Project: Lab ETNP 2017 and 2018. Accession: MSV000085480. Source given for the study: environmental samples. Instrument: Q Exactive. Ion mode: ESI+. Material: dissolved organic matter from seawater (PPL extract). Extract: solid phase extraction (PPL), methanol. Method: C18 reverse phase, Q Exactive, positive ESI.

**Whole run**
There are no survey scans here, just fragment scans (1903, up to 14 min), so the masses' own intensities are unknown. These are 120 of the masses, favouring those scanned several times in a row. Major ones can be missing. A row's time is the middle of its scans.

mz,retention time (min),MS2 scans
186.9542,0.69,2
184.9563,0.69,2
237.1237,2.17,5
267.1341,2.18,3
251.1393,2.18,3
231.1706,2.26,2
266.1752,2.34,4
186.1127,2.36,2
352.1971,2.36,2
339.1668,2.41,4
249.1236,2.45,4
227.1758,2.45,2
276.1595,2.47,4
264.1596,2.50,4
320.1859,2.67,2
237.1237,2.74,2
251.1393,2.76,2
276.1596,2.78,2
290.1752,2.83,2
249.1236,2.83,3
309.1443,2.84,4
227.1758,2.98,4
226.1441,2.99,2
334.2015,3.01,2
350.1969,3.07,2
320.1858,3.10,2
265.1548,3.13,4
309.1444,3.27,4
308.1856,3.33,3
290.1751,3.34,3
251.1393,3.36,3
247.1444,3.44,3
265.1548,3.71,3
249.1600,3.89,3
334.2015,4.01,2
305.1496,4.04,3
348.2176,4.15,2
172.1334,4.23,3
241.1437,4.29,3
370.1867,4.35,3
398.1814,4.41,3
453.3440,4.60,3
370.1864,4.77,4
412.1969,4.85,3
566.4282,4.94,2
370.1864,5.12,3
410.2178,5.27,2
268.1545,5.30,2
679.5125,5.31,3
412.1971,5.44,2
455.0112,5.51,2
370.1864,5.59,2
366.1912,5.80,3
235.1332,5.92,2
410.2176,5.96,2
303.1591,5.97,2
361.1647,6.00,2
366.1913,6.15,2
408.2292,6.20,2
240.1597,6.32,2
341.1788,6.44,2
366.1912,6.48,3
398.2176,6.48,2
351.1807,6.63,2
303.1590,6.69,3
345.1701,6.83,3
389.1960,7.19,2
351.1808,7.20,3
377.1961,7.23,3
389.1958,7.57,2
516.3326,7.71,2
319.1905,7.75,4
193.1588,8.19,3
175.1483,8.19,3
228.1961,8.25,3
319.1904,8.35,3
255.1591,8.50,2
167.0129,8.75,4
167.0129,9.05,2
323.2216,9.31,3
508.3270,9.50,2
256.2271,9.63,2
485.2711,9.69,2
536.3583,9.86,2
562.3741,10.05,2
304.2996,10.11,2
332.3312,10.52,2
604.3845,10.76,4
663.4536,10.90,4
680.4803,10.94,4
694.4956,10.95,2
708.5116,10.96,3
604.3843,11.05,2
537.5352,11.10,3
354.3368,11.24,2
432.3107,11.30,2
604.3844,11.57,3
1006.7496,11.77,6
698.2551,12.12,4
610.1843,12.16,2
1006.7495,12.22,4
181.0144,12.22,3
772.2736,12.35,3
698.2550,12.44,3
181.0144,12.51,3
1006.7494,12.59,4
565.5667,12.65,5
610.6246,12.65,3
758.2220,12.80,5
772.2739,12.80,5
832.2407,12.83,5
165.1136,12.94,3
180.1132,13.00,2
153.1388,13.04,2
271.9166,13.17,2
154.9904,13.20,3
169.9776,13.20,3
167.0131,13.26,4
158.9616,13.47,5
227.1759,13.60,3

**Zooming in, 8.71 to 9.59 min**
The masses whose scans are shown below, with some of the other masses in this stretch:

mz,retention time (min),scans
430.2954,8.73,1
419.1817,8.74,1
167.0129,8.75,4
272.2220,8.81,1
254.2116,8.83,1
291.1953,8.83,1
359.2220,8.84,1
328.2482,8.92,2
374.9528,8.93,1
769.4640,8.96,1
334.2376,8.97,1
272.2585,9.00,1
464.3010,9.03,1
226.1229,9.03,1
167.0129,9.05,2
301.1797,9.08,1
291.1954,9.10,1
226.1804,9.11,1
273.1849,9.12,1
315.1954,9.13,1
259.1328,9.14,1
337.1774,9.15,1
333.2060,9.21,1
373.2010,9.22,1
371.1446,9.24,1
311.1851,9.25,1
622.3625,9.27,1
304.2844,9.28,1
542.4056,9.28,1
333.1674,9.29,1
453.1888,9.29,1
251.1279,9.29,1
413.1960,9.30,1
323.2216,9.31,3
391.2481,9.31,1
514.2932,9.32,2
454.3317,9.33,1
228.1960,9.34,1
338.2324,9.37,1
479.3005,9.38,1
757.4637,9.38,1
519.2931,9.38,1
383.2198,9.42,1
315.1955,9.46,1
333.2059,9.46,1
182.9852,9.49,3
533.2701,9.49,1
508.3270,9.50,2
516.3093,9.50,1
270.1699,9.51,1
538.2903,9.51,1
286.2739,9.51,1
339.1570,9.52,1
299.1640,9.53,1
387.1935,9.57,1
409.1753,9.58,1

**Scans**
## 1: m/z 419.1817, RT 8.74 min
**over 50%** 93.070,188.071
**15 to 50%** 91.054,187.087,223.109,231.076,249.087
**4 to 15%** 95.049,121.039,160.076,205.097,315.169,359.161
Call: Losses from the precursor: C2H4O2 to 359.161. Candidate ion formulas, none certain: C21H27N2O7+ 0.56. The first would be C21H26N2O7 as [M+H]+. Assuming C21H27N2O7+: assigned product ions: 188.071 C11H10NO2+, 187.087 C11H11N2O+, 93.070 C7H9+, 91.054 C7H7+.

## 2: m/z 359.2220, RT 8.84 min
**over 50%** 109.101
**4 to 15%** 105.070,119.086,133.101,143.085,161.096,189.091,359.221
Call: Composition C22H31O4+; not identified further.

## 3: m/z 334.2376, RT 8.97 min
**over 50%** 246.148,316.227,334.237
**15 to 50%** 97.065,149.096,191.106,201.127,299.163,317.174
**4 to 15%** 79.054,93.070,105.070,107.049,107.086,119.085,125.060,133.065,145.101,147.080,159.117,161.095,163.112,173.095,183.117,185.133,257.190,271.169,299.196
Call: Assigned ions: 316.227 C20H30NO2+, 246.148 C15H20NO2+. Composition C20H32NO3+; not identified further.

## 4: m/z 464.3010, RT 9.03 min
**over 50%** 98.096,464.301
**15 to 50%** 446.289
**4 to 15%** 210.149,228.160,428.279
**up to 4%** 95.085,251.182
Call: Fragments: 446.289 C26H40NO5+, 428.279 C26H38NO4+, 228.160 C12H22NO3+, 210.149 C12H20NO2+, 98.096 C6H12N+, 95.085 C7H11+. Composition C26H42NO6+; not identified further.

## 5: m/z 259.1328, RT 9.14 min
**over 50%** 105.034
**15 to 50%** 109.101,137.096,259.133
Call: Composition C16H19O3+; not identified further.

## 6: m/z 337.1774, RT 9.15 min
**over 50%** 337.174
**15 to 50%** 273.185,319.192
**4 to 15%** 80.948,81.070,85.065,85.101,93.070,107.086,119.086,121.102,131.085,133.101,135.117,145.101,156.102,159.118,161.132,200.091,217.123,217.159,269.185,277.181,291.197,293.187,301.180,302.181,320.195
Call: Losses from the precursor: CO2 to 293.187. Low-mass fragments fit 161.132 C12H17+, 156.102 C8H14NO2+, 133.101 C10H13+, 131.085 C10H11+, 107.086 C8H11+.

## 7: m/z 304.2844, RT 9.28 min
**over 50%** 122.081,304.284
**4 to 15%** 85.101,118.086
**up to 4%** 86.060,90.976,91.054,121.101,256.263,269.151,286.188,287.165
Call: Candidate ion formulas, none certain: C17H38NO3+ 0.82. Assuming C17H38NO3+: assigned ions: 122.081 C4H12NO3+, 85.101 C6H13+.

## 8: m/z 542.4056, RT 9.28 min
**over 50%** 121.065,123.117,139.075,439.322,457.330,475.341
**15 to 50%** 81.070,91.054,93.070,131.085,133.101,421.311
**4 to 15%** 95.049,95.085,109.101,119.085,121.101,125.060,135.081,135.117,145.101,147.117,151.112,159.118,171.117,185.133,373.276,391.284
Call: Assigned product ions: 457.330 C29H45O4+, 439.322 C29H43O3+, 139.075 C8H11O2+. C30H56NO7+; most likely C30H52O7 as [M+NH4]+. No structure assigned.

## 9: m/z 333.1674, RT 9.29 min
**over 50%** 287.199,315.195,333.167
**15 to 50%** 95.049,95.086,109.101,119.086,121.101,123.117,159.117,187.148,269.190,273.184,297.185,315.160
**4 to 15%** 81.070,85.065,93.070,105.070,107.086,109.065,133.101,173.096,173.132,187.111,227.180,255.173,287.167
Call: Ion formula probably C17H26NaO5+. This scan alone may not settle the call.

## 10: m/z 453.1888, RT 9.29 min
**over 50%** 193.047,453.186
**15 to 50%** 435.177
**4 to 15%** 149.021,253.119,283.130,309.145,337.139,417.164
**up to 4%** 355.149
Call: Assigned ions: 435.177 C24H28NaO6+, 309.145 C18H22NaO3+, 283.130 C16H20NaO3+, 193.047 C8H10NaO4+. C24H30NaO7+; most likely C24H30O7 as [M+Na]+. No structure assigned.

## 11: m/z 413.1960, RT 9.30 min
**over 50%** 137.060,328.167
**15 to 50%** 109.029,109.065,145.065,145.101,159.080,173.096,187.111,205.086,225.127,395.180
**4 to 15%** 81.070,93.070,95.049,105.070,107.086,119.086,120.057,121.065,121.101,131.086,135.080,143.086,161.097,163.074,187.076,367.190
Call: Losses from the precursor: CH2O2 to 367.190. Peaks explained: 225.127 C16H17O+, 187.111 C13H15O+, 137.060 C8H9O2+, 109.065 C7H9O+. Ion formula probably C24H29O6+.

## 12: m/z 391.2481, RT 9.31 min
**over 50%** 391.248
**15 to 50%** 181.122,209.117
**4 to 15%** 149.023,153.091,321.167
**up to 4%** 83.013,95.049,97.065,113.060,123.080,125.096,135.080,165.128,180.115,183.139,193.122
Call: Assigned ions: 209.117 C12H17O3+, 181.122 C11H17O2+, 153.091 C9H13O2+, 149.023 C8H5O3+. C23H35O5+; most likely C23H34O5 as [M+H]+. No structure assigned.

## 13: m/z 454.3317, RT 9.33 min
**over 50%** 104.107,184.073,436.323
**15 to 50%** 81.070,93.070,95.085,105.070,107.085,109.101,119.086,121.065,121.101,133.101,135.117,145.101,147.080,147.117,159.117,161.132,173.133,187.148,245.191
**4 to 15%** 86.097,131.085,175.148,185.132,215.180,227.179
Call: Low-mass fragments fit 147.117 C11H15+, 133.101 C10H13+, 119.086 C9H11+, 107.085 C8H11+, 104.107 C5H14NO+. Often a marker: 104.107 (choline); isomers are possible.

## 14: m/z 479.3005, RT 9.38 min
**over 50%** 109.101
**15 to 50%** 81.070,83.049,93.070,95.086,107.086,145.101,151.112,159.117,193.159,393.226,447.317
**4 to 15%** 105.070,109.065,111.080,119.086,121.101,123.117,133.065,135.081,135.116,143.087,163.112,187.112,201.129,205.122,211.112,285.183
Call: Assigned product ions: 193.159 C13H21O+, 109.101 C8H13+, 83.049 C5H7O+. Composition C27H43O7+; not identified further.

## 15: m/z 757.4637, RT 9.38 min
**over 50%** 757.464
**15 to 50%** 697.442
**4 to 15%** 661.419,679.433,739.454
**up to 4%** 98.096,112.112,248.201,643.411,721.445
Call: Losses from the precursor: H2O to 739.454, C2H4O2 to 697.442. Fragment formulas: 739.454 C42H63N2O9+, 697.442 C40H61N2O8+, 679.433 C40H59N2O7+, 248.201 C16H26NO+. C42H65N2O10+; most likely C42H64N2O10 as [M+H]+. No structure assigned.
Possible structures for C42H64N2O10 [M+H]+ (probability):
  CNCCNCC1(O)C2OC(=O)C=C2C2C(CC3(O)C2(C)CCC2C3(O)CC3CC(C(C)C4CCCC4)CCC4C(O)CCC2(C=O)C34OC(C)=O)C1O (in silico): 0.05
  CNCCNCC1(O)C2OC(=O)C=C2C2C(CC3(OC(C)=O)C2(C)CCC2C3(O)CC3CC(C(C)C4CCCC4)CCC4C(O)CCC2(C=O)C34O)C1O (in silico): 0.03
  CNCCNCC1(O)C2OC(=O)C=C2C2C(CC3(O)C2(C)CCC2C3(O)CC3CC(C(C)C4CCCC4)CCC4C(OC(C)=O)CCC2(C=O)C34O)C1O (in silico): 0.03
  other: 0.89

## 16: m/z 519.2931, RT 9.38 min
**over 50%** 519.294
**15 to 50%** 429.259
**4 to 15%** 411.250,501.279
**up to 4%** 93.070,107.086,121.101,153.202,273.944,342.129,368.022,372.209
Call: Composition C27H44NaO8+; not identified further. This scan alone may not settle the call.

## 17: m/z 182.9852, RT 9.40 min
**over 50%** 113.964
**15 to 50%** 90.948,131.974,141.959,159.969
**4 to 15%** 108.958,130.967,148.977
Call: Reads as inorganic or metal-containing ion.

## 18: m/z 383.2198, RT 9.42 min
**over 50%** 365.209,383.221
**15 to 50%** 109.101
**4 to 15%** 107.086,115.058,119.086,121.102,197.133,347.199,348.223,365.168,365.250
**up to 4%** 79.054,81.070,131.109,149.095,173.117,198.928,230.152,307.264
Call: Losses from the precursor: H2O to 365.209. Fragment formulas: 365.209 C22H30NaO3+, 197.133 C15H17+, 121.102 C9H13+, 119.086 C9H11+, 109.101 C8H13+, 107.086 C8H11+. Ion formula probably C22H32NaO4+.

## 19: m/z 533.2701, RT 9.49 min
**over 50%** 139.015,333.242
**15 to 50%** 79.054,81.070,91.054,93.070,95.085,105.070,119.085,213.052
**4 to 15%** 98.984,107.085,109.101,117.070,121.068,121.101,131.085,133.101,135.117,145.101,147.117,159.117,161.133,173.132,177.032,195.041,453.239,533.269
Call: Low-mass fragments fit 119.085 C9H11+, 93.070 C7H9+, 91.054 C7H7+, 81.070 C6H9+, 79.054 C6H7+. Often a marker: 91.054 (benzyl or tropylium); isomers are possible. Candidate ion formulas, none certain: C26H46O7PS+ 0.15.

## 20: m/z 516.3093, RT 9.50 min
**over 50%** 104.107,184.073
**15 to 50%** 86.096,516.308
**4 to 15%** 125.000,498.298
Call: Peaks explained: 184.073 C5H15NO4P+, 104.107 C5H14NO+, 86.096 C5H12N+. [M+H]+ of LPC 18:4, C26H46NO7P (rule-based lipid annotation).

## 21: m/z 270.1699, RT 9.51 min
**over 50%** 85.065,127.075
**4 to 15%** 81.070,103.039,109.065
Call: Fragment formulas: 127.075 C7H11O2+, 85.065 C5H9O+, 81.070 C6H9+. Precursor ion composition C14H24NO4+; no structure assigned.

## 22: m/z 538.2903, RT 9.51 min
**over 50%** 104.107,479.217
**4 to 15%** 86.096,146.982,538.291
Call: Comes out with scan 20, and the two masses fit one molecule, C26H46NO7P, as [M+H]+ there and [M+Na]+ here. Losses from the precursor: C3H9N to 479.217. Assigned product ions: 479.217 C23H37NaO7P+, 146.982 C2H5NaO4P+, 104.107 C5H14NO+, 86.096 C5H12N+. Tentatively the lipid LPC 18:4 (C26H46NO7P, [M+Na]+).

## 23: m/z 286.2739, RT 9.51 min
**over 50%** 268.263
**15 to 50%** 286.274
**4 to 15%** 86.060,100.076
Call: Losses from the precursor: H2O to 268.263. Peaks explained: 268.263 C17H34NO+, 100.076 C5H10NO+. C17H36NO2+; most likely C17H35NO2 as [M+H]+. No structure assigned.

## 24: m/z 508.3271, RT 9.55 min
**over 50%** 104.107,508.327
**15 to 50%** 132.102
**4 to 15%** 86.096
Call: Assigned ions: 132.102 C6H14NO2+, 104.107 C5H14NO+, 86.096 C5H12N+. Likely CCC=CCC=CCC=CCC=CCC=CCC(=O)OCC(O)COC(OCC[N+](C)(C)C)C(=O)[O-] or a close isomer (C28H45NO7, [M+H]+).

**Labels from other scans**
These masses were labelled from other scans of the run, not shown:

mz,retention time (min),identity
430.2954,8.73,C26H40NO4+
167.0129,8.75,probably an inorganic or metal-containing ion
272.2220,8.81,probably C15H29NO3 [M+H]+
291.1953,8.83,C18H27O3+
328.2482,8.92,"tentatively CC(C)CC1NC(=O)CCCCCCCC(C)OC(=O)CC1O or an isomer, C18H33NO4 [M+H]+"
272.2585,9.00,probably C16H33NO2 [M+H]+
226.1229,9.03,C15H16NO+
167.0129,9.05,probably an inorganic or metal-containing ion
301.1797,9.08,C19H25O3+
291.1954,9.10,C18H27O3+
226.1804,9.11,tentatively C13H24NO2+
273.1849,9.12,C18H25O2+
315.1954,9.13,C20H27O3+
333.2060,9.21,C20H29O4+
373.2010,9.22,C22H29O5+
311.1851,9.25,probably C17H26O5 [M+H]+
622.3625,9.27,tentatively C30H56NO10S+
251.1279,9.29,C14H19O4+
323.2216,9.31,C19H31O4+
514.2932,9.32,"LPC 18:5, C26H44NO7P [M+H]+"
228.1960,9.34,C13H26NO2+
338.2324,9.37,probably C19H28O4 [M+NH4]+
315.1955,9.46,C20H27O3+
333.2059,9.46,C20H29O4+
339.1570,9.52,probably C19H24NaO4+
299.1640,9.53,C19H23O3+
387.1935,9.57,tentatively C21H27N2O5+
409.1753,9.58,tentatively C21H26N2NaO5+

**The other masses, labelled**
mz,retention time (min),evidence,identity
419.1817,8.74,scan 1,unlabelled
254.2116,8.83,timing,probably [M+H-H2O]+ of the molecule that gives 272.2220 (C15H29NO3)
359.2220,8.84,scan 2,C22H31O4+
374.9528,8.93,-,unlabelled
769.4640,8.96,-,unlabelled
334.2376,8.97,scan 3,C20H32NO3+
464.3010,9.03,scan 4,C26H42NO6+
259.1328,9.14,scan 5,C16H19O3+
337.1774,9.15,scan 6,unlabelled
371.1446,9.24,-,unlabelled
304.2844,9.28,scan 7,unlabelled
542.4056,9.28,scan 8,probably C30H52O7 [M+NH4]+
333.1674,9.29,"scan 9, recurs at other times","tentatively C17H26NaO5+ (perhaps background, or a peak's tail)"
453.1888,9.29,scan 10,probably C24H30O7 [M+Na]+
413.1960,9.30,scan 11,tentatively C24H29O6+
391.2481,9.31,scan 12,probably C23H34O5 [M+H]+
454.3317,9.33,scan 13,unlabelled
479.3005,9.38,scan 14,C27H43O7+
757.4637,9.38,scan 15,probably C42H64N2O10 [M+H]+
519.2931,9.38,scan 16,probably C27H44NaO8+
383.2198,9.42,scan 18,tentatively C22H32NaO4+
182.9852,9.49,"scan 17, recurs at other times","probably an inorganic or metal-containing ion (perhaps background, or a peak's tail)"
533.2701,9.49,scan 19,unlabelled
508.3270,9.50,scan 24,"likely CCC=CCC=CCC=CCC=CCC=CCC(=O)OCC(O)COC(OCC[N+](C)(C)C)C(=O)[O-] or an isomer, C28H45NO7 [M+H]+"
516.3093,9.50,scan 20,"LPC 18:4, C26H46NO7P [M+H]+"
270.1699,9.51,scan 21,C14H24NO4+
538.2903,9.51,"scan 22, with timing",probably [M+Na]+ of the molecule that gives 516.3093 (LPC 18:4)
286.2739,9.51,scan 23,probably C17H35NO2 [M+H]+

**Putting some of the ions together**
- At 8.81 min, 2 masses probably come from one molecule, C15H29NO3: 272.2220 [M+H]+ and 254.2116 [M+H-H2O]+.
- At 9.50 min, 2 masses probably come from one molecule, LPC 18:4 (C26H46NO7P): 516.3093 [M+H]+ and 538.2903 [M+Na]+.